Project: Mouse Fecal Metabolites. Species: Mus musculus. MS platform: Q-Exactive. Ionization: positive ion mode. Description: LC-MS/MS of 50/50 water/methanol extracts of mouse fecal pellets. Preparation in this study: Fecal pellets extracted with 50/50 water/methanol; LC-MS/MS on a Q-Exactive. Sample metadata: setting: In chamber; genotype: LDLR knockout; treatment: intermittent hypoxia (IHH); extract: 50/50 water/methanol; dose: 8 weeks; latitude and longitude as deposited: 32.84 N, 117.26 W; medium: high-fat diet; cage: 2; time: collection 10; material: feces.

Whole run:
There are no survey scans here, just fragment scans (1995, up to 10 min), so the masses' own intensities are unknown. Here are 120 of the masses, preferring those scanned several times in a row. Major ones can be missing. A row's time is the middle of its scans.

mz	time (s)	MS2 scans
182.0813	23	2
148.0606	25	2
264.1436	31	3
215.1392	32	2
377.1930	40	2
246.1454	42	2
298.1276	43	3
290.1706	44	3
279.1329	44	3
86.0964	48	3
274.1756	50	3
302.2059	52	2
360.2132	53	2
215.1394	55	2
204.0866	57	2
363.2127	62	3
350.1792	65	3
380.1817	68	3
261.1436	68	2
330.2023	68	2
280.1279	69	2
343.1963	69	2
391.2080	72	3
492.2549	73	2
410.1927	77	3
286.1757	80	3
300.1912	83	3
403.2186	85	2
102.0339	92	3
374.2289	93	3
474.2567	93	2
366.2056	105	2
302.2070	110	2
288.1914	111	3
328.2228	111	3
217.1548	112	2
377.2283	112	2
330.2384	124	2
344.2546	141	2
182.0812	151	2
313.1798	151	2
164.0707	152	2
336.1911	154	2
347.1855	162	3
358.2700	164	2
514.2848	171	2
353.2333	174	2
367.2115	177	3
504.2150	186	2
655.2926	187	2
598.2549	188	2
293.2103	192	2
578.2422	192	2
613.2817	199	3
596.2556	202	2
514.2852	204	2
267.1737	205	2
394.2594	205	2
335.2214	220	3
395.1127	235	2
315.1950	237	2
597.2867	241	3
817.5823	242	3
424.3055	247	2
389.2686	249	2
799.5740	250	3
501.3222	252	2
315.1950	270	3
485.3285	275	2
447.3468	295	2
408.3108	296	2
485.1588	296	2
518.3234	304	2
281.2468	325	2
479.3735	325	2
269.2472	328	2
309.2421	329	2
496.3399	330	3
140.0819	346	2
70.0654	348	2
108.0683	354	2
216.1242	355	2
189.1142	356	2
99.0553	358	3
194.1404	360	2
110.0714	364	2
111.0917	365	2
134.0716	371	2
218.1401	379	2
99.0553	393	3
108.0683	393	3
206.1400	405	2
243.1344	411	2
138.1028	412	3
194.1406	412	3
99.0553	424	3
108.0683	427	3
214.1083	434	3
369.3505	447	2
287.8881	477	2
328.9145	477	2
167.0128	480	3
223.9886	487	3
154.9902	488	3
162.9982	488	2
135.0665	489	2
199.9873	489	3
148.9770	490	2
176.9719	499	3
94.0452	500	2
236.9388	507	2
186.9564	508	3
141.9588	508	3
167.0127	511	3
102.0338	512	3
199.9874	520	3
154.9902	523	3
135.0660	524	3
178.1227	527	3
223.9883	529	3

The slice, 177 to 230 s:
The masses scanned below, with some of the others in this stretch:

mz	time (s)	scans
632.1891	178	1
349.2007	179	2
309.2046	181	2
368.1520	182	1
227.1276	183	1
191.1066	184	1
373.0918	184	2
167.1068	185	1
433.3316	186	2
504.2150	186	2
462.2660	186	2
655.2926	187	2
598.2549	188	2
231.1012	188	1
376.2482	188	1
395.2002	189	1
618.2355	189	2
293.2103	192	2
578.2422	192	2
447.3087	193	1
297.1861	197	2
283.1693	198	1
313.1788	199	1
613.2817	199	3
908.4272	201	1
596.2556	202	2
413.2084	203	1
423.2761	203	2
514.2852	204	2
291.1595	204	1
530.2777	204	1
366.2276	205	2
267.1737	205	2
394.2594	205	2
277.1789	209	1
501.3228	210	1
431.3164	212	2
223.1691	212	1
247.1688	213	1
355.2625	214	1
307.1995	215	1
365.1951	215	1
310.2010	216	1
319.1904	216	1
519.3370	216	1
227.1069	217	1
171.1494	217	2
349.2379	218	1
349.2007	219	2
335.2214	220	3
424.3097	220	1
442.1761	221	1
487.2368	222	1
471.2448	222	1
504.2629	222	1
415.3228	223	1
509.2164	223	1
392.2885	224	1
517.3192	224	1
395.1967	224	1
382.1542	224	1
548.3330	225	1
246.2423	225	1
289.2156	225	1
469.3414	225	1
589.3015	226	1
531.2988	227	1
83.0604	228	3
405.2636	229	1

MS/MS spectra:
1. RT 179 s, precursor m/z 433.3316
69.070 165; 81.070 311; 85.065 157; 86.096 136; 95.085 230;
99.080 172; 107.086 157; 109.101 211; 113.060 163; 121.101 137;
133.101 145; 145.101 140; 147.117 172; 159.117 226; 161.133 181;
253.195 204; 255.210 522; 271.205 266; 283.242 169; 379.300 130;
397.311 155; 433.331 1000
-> Neutral losses: 2 H2O to 397.311, 3 H2O to 379.300. Fragments with one fitting formula: 161.133 C12H17+, 159.117 C12H15+, 147.117 C11H15+, 145.101 C11H13+, 133.101 C10H13+, 121.101 C9H13+, 109.101 C8H13+, 107.086 C8H11+, 95.085 C7H11+, 86.096 C5H12N+, 81.070 C6H9+, 69.070 C5H9+. Possible markers: 86.096 (leucine or isoleucine immonium).

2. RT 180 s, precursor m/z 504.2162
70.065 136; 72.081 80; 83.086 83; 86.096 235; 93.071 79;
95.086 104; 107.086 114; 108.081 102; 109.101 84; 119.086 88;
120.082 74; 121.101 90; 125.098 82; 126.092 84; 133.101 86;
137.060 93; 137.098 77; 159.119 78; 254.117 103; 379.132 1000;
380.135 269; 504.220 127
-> Fragments with one fitting formula: 133.101 C10H13+, 121.101 C9H13+, 119.086 C9H11+, 109.101 C8H13+, 108.081 C7H10N+, 107.086 C8H11+, 95.086 C7H11+, 93.071 C7H9+, 86.096 C5H12N+, 83.086 C6H11+, 72.081 C4H10N+, 70.065 C4H8N+. Possible markers: 86.096 (leucine or isoleucine immonium).

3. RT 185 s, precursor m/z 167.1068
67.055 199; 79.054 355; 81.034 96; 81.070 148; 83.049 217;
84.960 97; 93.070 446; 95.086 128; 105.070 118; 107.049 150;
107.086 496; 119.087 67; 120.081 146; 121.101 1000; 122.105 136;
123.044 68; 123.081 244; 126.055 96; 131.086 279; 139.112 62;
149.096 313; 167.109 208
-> Level 4: C10H15O2+.
Annotated peaks: 67.055: C5H7+ (C5H8O2 lost); 79.054: C6H7+ (C4H8O2 lost); 81.034: C5H5O+ (C5H10O lost); 81.070: C6H9+ (C4H6O2 lost); 83.049: C5H7O+ (C5H8O lost); 93.070: C7H9+ (C3H6O2 lost); 95.086: C7H11+ (C3H4O2 lost); 105.070: C8H9+ (C2H6O2 lost); 107.049: C7H7O+ (C3H8O lost); 107.086: C8H11+ (C2H4O2 lost); 121.101: C9H13+ (CH2O2 lost); 123.044: C7H7O2+ (C3H8 lost); 123.081: C8H11O+ (C2H4O lost); 131.086: C10H11+ (2 H2O lost); 139.112: C9H15O+ (CO lost); 149.096: C10H13O+ (H2O lost)

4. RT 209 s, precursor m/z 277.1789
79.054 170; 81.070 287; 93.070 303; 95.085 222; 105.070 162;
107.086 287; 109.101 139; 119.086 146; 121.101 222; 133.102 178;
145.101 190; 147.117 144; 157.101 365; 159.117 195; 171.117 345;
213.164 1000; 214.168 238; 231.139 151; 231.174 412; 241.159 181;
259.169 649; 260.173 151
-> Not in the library, but it fragments like parthenolide (C=C1C(=O)OC2C1CCC(C)=CCCC1(C)OC21) offset by +28.0313 = +C2H4. Ion C17H25O3+, neutral C17H24O3. The link is tentative.
Annotated peaks: 79.054: C6H7+ (C11H18O3 lost); 81.070: C6H9+ (C11H16O3 lost); 93.070: C7H9+ (C10H16O3 lost); 95.085: C7H11+ (C10H14O3 lost); 105.070: C8H9+ (C9H16O3 lost); 107.086: C8H11+ (C9H14O3 lost); 109.101: C8H13+ (C9H12O3 lost); 119.086: C9H11+ (C8H14O3 lost); 121.101: C9H13+ (C8H12O3 lost); 133.102: C10H13+ (C7H12O3 lost); 145.101: C11H13+ (C6H12O3 lost); 147.117: C11H15+ (C6H10O3 lost); 157.101: C12H13+ (C5H12O3 lost); 159.117: C12H15+ (C5H10O3 lost); 171.117: C13H15+ (C4H10O3 lost); 213.164: C16H21+ (CH2O2 + H2O lost); 231.139: C15H19O2+ (C2H6O lost); 231.174: C16H23O+ (CH2O2 lost); 241.159: C17H21O+ (2 H2O lost); 259.169: C17H23O2+ (H2O lost)

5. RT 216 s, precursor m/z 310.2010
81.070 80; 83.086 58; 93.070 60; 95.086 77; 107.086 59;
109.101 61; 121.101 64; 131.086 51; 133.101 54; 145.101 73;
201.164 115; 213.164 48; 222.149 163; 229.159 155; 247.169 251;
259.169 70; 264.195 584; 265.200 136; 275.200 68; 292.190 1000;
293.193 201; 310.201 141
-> The ion is C17H28NO4+.
Annotated peaks: 81.070: C6H9+; 83.086: C6H11+; 93.070: C7H9+; 95.086: C7H11+; 107.086: C8H11+; 109.101: C8H13+; 121.101: C9H13+ (C8H15NO4 lost); 131.086: C10H11+ (C7H17NO4 lost); 133.101: C10H13+ (C7H15NO4 lost); 145.101: C11H13+ (C6H15NO4 lost); 201.164: C15H21+ (C2H7NO4 lost); 213.164: C16H21+; 222.149: C13H20NO2+ (C4H8O2 lost); 229.159: C16H21O+; 247.169: C16H23O2+ (CH5NO2 lost); 264.195: C16H26NO2+ (CH2O2 lost); 292.190: C17H26NO3+ (H2O lost); 310.201: precursor

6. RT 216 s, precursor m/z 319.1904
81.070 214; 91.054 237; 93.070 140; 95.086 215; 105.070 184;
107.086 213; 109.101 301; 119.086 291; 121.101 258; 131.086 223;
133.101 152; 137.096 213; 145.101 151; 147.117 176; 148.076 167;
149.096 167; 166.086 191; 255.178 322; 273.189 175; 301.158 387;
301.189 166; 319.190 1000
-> Tentative composition C19H27O4+.
Annotated peaks: 81.070: C6H9+; 91.054: C7H7+; 93.070: C7H9+; 95.086: C7H11+; 105.070: C8H9+; 107.086: C8H11+; 109.101: C8H13+; 119.086: C9H11+; 121.101: C9H13+ (C10H14O4 lost); 131.086: C10H11+ (C9H16O4 lost); 133.101: C10H13+ (C9H14O4 lost); 137.096: C9H13O+ (C10H14O3 lost); 145.101: C11H13+ (C8H14O4 lost); 147.117: C11H15+ (C8H12O4 lost); 149.096: C10H13O+ (C9H14O3 lost); 319.190: precursor

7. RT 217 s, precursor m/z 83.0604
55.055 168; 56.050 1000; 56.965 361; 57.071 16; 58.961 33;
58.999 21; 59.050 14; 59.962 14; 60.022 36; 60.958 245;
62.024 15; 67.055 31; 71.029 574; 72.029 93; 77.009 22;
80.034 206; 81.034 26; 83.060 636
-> The ion is C4H7N2+. This scan alone may not settle the call.

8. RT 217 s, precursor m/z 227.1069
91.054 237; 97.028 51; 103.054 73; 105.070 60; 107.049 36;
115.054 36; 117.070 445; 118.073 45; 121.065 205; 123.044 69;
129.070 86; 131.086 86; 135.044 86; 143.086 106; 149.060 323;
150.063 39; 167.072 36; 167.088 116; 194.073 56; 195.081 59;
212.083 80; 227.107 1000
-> [M+H]+ of C15H14O2; best candidate, uncertain: Pinosylvin methyl ether, COc1cc(O)cc(C=Cc2ccccc2)c1.
Chance of each structure for C15H14O2 [M+H]+: Pinosylvin methyl ether, COc1cc(O)cc(C=Cc2ccccc2)c1: 65%; C=C1C(OC)=CC(=O)C1C=Cc1ccccc1: 4%; 5-methoxy-2-[(E)-2-phenylethenyl]phenol, COc1ccc(C=Cc2ccccc2)c(O)c1: 3%; not listed: 28%
Annotated peaks: 91.054: C7H7+ (C8H8O2 lost); 97.028: C5H5O2+ (C10H10 lost); 103.054: C8H7+ (C7H8O2 lost); 105.070: C8H9+ (C7H6O2 lost); 107.049: C7H7O+ (C8H8O lost); 115.054: C9H7+ (C6H8O2 lost); 117.070: C9H9+ (C6H6O2 lost); 121.065: C8H9O+ (C7H6O lost); 123.044: C7H7O2+ (C8H8 lost); 129.070: C10H9+ (C5H6O2 lost); 131.086: C10H11+ (C5H4O2 lost); 135.044: C8H7O2+ (C7H8 lost); 143.086: C11H11+ (C4H4O2 lost); 149.060: C9H9O2+ (C6H6 lost); 194.073: C14H10O+•; 195.081: C14H11O+ (CH4O lost); 212.083: C14H12O2+•; 227.107: precursor

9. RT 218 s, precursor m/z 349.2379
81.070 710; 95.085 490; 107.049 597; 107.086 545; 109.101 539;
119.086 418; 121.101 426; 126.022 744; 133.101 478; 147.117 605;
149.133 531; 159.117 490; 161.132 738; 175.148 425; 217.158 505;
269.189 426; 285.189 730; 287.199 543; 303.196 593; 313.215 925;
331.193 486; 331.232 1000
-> Likely formula C21H32O4 ([M+H]+, ion C21H33O4+).
Chance of each structure for C21H32O4 [M+H]+: Alfadolone, CC12CC(=O)C3C(CCC4CC(O)CCC43C)C1CCC2C(=O)CO: 38%; CC(=O)C1(O)CCC2C3CCC4CC(O)CCC4(C)C3C(=O)CC21C: 10%; not listed: 52%
Annotated peaks: 81.070: C6H9+; 95.085: C7H11+; 107.049: C7H7O+; 107.086: C8H11+; 109.101: C8H13+; 119.086: C9H11+; 121.101: C9H13+; 133.101: C10H13+; 147.117: C11H15+; 149.133: C11H17+; 159.117: C12H15+ (C9H18O4 lost); 161.132: C12H17+ (C9H16O4 lost); 175.148: C13H19+ (C8H14O4 lost); 217.158: C15H21O+ (C6H12O3 lost); 269.189: C19H25O+; 287.199: C19H27O2+ (C2H6O2 lost); 303.196: C19H27O3+ (C2H6O lost); 313.215: C21H29O2+ (2 H2O lost)

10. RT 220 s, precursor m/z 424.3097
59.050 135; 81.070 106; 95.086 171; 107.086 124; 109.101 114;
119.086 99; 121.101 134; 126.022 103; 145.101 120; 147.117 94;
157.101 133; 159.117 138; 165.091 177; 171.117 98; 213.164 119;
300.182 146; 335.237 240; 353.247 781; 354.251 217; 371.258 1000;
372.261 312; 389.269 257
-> Fragments with one fitting formula: 171.117 C13H15+, 159.117 C12H15+, 157.101 C12H13+, 147.117 C11H15+, 145.101 C11H13+, 121.101 C9H13+, 119.086 C9H11+, 109.101 C8H13+, 107.086 C8H11+, 95.086 C7H11+, 81.070 C6H9+, 59.050 C3H7O+.

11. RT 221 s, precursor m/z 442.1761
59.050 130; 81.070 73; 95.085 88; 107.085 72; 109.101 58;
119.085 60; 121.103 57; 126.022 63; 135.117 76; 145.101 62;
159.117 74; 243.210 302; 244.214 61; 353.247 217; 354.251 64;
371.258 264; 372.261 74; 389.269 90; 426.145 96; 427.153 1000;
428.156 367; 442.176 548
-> Fragments with one fitting formula: 159.117 C12H15+, 145.101 C11H13+, 135.117 C10H15+, 119.085 C9H11+, 109.101 C8H13+, 107.085 C8H11+, 95.085 C7H11+, 81.070 C6H9+, 59.050 C3H7O+.

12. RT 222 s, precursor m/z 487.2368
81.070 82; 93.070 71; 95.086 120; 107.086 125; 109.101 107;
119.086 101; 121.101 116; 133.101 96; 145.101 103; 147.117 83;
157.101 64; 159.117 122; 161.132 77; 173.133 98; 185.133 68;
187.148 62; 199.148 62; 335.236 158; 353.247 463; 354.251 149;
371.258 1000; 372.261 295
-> Likely formula C24H38O8S ([M+H]+, ion C24H39O8S+).

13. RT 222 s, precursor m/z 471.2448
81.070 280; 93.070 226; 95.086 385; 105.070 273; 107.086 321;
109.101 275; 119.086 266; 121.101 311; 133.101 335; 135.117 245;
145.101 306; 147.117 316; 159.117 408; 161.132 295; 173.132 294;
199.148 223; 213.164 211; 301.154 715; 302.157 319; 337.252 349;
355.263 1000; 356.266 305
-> Tentative composition C24H39O7S+. Class: Steroids and steroid derivatives.
Annotated peaks: 81.070: C6H9+; 93.070: C7H9+; 95.086: C7H11+; 105.070: C8H9+; 107.086: C8H11+; 109.101: C8H13+; 119.086: C9H11+; 121.101: C9H13+; 133.101: C10H13+; 135.117: C10H15+; 145.101: C11H13+; 147.117: C11H15+; 159.117: C12H15+; 161.132: C12H17+; 173.132: C13H17+; 199.148: C15H19+; 213.164: C16H21+

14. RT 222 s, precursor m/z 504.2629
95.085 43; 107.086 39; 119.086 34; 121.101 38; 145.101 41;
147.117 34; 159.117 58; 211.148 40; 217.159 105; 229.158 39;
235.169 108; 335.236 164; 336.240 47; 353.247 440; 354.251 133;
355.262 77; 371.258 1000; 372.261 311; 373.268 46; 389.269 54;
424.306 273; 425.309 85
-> Comes out with scan 12, and the two masses fit one molecule, C24H38O8S, as [M+H]+ there and [M+NH4]+ here. The ion is then C24H42NO8S+.

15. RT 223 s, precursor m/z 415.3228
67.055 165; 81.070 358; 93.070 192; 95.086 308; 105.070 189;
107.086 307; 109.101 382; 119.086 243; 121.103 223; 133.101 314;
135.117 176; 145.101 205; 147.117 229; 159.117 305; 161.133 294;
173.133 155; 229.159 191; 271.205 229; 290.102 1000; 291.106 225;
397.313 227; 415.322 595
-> The ion is C27H43O3+. This scan alone may not settle the call.
Annotated peaks: 67.055: C5H7+; 81.070: C6H9+; 93.070: C7H9+; 95.086: C7H11+; 105.070: C8H9+; 107.086: C8H11+; 109.101: C8H13+; 119.086: C9H11+; 133.101: C10H13+; 135.117: C10H15+; 145.101: C11H13+; 147.117: C11H15+; 159.117: C12H15+; 161.133: C12H17+; 173.133: C13H17+; 229.159: C16H21O+ (C11H22O2 lost); 271.205: C19H27O+ (C8H16O2 lost); 397.313: C27H41O2+ (H2O lost); 415.322: precursor

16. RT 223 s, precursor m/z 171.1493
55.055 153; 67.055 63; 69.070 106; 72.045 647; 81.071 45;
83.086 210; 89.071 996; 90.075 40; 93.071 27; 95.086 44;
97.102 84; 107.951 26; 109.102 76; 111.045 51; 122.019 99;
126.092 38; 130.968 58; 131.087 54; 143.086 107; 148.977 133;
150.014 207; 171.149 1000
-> [M+H]+ of C9H18N2O; best candidate, uncertain: 3-Cyclohexyl-1,1-dimethylurea, CN(C)C(=O)NC1CCCCC1.
Chance of each structure for C9H18N2O [M+H]+: 3-Cyclohexyl-1,1-dimethylurea, CN(C)C(=O)NC1CCCCC1: 61%; not listed: 39%
Annotated peaks: 55.055: C4H7+ (C5H12N2O lost); 67.055: C5H7+ (C4H12N2O lost); 69.070: C5H9+ (C4H10N2O lost); 72.045: C3H6NO+ (C6H13N lost); 81.071: C6H9+ (C3H10N2O lost); 83.086: C6H11+ (C3H8N2O lost); 89.071: C3H9N2O+ (C6H10 lost); 95.086: C7H11+ (C2H8N2O lost); 97.102: C7H13+ (C2H6N2O lost); 171.149: precursor

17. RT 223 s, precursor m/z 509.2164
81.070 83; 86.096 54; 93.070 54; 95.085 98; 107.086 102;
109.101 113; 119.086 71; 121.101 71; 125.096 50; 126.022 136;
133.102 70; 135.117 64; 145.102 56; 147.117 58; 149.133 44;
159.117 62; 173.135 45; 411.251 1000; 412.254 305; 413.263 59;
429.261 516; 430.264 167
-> Comes out with scan 12, and the two masses fit one molecule, C24H38O8S, as [M+H]+ there and [M+Na]+ here. That would make the ion C24H38NaO8S+.
Annotated peaks: 81.070: C6H9+; 93.070: C7H9+; 95.085: C7H11+; 107.086: C8H11+; 109.101: C8H13+; 119.086: C9H11+; 121.101: C9H13+; 125.096: C8H13O+; 133.102: C10H13+; 135.117: C10H15+; 145.102: C11H13+; 147.117: C11H15+; 149.133: C11H17+; 159.117: C12H15+; 173.135: C10H21S+; 411.251: C24H36NaO4+ (H2O4S lost); 429.261: C24H38NaO5+ (SO3 lost)

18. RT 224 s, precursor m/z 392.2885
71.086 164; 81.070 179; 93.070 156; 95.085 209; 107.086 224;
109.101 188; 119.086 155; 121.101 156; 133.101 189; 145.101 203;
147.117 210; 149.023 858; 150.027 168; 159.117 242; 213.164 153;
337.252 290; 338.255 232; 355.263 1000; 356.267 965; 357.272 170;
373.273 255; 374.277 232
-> The ion is C24H39O4+. Class: Steroids and steroid derivatives. The selected precursor is its M+1 isotope peak.

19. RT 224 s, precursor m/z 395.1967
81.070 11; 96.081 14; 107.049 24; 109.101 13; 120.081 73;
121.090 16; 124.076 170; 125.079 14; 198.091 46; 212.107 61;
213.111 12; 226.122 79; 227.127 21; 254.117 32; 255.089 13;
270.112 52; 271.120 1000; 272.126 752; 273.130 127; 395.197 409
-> Tentative composition C23H27N2O4+.
Annotated peaks: 120.081: C8H10N+; 124.076: C7H10NO+; 198.091: C13H12NO+ (C10H15NO3 lost); 212.107: C14H14NO+ (C9H13NO3 lost); 226.122: C15H16NO+ (C8H11NO3 lost); 270.112: C16H16NO3+ (C7H11NO lost); 271.120: C16H17NO3+•; 272.126: C16H18NO3+ (C7H9NO lost); 395.197: precursor

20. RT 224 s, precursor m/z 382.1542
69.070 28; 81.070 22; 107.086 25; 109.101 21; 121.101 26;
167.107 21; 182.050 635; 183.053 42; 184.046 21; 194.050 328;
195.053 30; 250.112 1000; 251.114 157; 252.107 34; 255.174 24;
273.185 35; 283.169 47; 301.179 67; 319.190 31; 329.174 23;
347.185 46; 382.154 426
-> [M+H]+ of C16H23N5O4S, probably CSc1nc(NCC=C(C)C)c2ncn(C3OC(CO)C(O)C3O)c2n1. Class: Purine nucleosides.
Chance of each structure for C16H23N5O4S [M+H]+: CSc1nc(NCC=C(C)C)c2ncn(C3OC(CO)C(O)C3O)c2n1: 73%; not listed: 27%
Annotated peaks: 182.050: C6H8N5S+; 194.050: C7H8N5S+ (C9H16O4 lost); 250.112: C11H16N5S+ (piece *n1cnc2c(NCC=C(C)C)nc(SC)nc21); 382.154: precursor

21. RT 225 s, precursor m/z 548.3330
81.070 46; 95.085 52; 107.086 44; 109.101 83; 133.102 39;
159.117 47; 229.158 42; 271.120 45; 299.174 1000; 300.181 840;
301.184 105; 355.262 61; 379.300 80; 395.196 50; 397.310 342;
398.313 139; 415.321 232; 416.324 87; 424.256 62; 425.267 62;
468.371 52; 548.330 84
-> Fragments with one fitting formula: 109.101 C8H13+, 95.085 C7H11+.

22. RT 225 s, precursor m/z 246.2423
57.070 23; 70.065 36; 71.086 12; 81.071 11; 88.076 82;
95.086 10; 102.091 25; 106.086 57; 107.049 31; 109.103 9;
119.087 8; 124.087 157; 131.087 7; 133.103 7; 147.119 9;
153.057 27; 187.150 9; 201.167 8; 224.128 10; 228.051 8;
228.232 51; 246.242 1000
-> The ion is C14H32NO2+.
Annotated peaks: 57.070: C4H9+ (C10H23NO2 lost); 71.086: C5H11+ (C9H21NO2 lost); 81.071: C6H9+; 95.086: C7H11+; 228.232: C14H30NO+ (H2O lost); 246.242: precursor

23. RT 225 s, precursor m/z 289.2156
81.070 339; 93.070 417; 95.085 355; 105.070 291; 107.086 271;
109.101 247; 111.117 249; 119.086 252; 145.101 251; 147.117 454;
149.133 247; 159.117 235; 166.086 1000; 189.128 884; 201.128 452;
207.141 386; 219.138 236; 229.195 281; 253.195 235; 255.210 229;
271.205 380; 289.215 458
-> The ion is C19H29O2+. This scan alone may not settle the call.
Annotated peaks: 81.070: C6H9+; 93.070: C7H9+ (C12H20O2 lost); 95.085: C7H11+ (C12H18O2 lost); 105.070: C8H9+ (C11H20O2 lost); 107.086: C8H11+ (C11H18O2 lost); 109.101: C8H13+ (C11H16O2 lost); 111.117: C8H15+ (C11H14O2 lost); 119.086: C9H11+ (C10H18O2 lost); 145.101: C11H13+ (C8H16O2 lost); 147.117: C11H15+ (C8H14O2 lost); 149.133: C11H17+ (C8H12O2 lost); 159.117: C12H15+ (C7H14O2 lost); 189.128: C13H17O+ (C6H12O lost); 201.128: C14H17O+ (C5H12O lost); 219.138: C14H19O2+ (C5H10 lost); 229.195: C17H25+ (C2H4O2 lost); 253.195: C19H25+ (2 H2O lost); 271.205: C19H27O+ (H2O lost); 289.215: precursor

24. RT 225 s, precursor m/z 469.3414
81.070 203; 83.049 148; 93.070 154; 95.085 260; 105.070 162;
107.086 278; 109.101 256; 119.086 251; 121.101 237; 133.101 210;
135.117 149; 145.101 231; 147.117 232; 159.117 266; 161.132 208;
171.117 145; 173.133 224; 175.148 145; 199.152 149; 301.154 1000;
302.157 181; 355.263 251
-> Fragments with one fitting formula: 173.133 C13H17+, 171.117 C13H15+, 161.132 C12H17+, 159.117 C12H15+, 147.117 C11H15+, 145.101 C11H13+, 135.117 C10H15+, 133.101 C10H13+, 121.101 C9H13+, 119.086 C9H11+, 109.101 C8H13+, 107.086 C8H11+, 105.070 C8H9+, 95.085 C7H11+, 93.070 C7H9+, 81.070 C6H9+. Formula candidates: C29H45N2O3+ 0.22. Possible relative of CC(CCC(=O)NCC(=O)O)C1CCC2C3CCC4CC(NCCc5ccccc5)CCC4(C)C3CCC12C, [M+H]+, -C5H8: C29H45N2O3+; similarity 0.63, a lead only.

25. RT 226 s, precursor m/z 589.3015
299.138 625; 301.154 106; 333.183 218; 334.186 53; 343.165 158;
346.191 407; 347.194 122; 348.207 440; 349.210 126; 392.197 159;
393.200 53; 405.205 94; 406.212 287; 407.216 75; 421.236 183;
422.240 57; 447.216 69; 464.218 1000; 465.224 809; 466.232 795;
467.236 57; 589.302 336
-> Likely formula C33H40N4O6 ([M+H]+, ion C33H41N4O6+). Class: Tetrapyrroles and derivatives.
Chance of each structure for C33H40N4O6 [M+H]+: CC=C1C(=CC2=NC(=Cc3[nH]c(CC4NC(=O)C(CC)=C4C)c(C)c3CCC(=O)O)C(CCC(=O)O)=C2C)NC(=O)C1C (in silico): 13%; not listed: 87%
Annotated peaks: 299.138: C17H19N2O3+; 301.154: C17H21N2O3+; 343.165: C19H23N2O4+; 346.191: C22H24N3O+; 348.207: C22H26N3O+; 392.197: C23H26N3O3+ (C10H15NO3 lost); 406.212: C24H28N3O3+ (C9H13NO3 lost); 447.216: C28H31O5+ (C5H10N4O lost); 464.218: C26H30N3O5+ (C7H11NO lost); 465.224: C26H31N3O5+•; 466.232: C26H32N3O5+ (C7H9NO lost); 589.302: precursor

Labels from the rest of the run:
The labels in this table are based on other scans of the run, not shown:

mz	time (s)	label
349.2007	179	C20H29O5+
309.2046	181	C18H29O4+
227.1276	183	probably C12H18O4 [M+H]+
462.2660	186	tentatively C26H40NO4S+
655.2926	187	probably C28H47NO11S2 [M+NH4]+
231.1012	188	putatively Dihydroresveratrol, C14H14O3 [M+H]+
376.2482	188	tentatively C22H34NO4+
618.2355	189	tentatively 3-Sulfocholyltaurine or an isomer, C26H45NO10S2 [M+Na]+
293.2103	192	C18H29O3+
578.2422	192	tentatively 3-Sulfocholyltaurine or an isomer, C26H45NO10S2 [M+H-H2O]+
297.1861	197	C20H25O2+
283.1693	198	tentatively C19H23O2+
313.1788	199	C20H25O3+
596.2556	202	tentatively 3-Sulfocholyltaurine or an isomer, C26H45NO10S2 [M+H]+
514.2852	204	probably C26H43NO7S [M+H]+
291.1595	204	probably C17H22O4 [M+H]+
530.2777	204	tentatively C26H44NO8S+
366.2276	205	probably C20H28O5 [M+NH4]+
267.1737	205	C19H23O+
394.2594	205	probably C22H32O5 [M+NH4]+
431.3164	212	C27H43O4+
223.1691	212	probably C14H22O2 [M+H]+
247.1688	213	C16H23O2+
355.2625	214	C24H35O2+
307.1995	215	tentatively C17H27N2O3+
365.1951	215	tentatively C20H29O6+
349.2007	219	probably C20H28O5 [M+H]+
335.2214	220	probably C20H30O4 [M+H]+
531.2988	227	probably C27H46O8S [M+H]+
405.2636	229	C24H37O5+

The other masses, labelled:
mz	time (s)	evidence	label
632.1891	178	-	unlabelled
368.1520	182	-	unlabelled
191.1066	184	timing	probably [M+H-2H2O]+ of the molecule that gives 227.1276 (C12H18O4)
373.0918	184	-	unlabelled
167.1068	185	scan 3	C10H15O2+
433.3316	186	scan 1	unlabelled
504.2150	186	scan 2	unlabelled
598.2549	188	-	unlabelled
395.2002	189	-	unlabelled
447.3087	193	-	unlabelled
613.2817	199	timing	probably [M+NH4]+ of the molecule that gives 596.2556 (tentatively 3-Sulfocholyltaurine or an isomer)
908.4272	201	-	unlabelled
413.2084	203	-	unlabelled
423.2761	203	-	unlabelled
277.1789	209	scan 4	C17H25O3+
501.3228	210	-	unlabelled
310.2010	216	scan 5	C17H28NO4+
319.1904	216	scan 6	tentatively C19H27O4+
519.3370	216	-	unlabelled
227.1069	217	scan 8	tentatively Pinosylvin methyl ether, C15H14O2 [M+H]+
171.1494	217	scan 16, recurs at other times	tentatively 3-Cyclohexyl-1,1-dimethylurea, C9H18N2O [M+H]+ (perhaps background, or a peak's tail)
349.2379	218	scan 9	probably C21H32O4 [M+H]+
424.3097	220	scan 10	unlabelled
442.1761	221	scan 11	unlabelled
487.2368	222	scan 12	probably C24H38O8S [M+H]+
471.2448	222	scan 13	tentatively C24H39O7S+
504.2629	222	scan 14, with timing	probably [M+NH4]+ of the molecule that gives 487.2368 (C24H38O8S)
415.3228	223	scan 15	probably C27H43O3+
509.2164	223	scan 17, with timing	probably [M+Na]+ of the molecule that gives 487.2368 (C24H38O8S)
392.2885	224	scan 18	perhaps an isotope peak of C24H39O4+
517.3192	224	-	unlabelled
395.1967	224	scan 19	tentatively C23H27N2O4+
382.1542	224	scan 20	likely CSc1nc(NCC=C(C)C)c2ncn(C3OC(CO)C(O)C3O)c2n1, C16H23N5O4S [M+H]+
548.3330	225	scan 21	unlabelled
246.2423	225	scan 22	C14H32NO2+
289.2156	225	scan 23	probably C19H29O2+
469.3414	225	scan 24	unlabelled
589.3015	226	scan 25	probably C33H40N4O6 [M+H]+
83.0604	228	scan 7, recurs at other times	probably C4H7N2+ (perhaps background, or a peak's tail)

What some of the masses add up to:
- At 183 s, 2 masses probably come from one molecule, C12H18O4: 227.1276 [M+H]+ and 191.1066 [M+H-2H2O]+.
- At 202 s, 2 masses probably come from one molecule, tentatively 3-Sulfocholyltaurine or an isomer (C26H45NO10S2): 596.2556 [M+H]+ and 613.2817 [M+NH4]+.
- At 222 s, 3 masses probably come from one molecule, C24H38O8S: 487.2368 [M+H]+, 509.2164 [M+Na]+ and 504.2629 [M+NH4]+.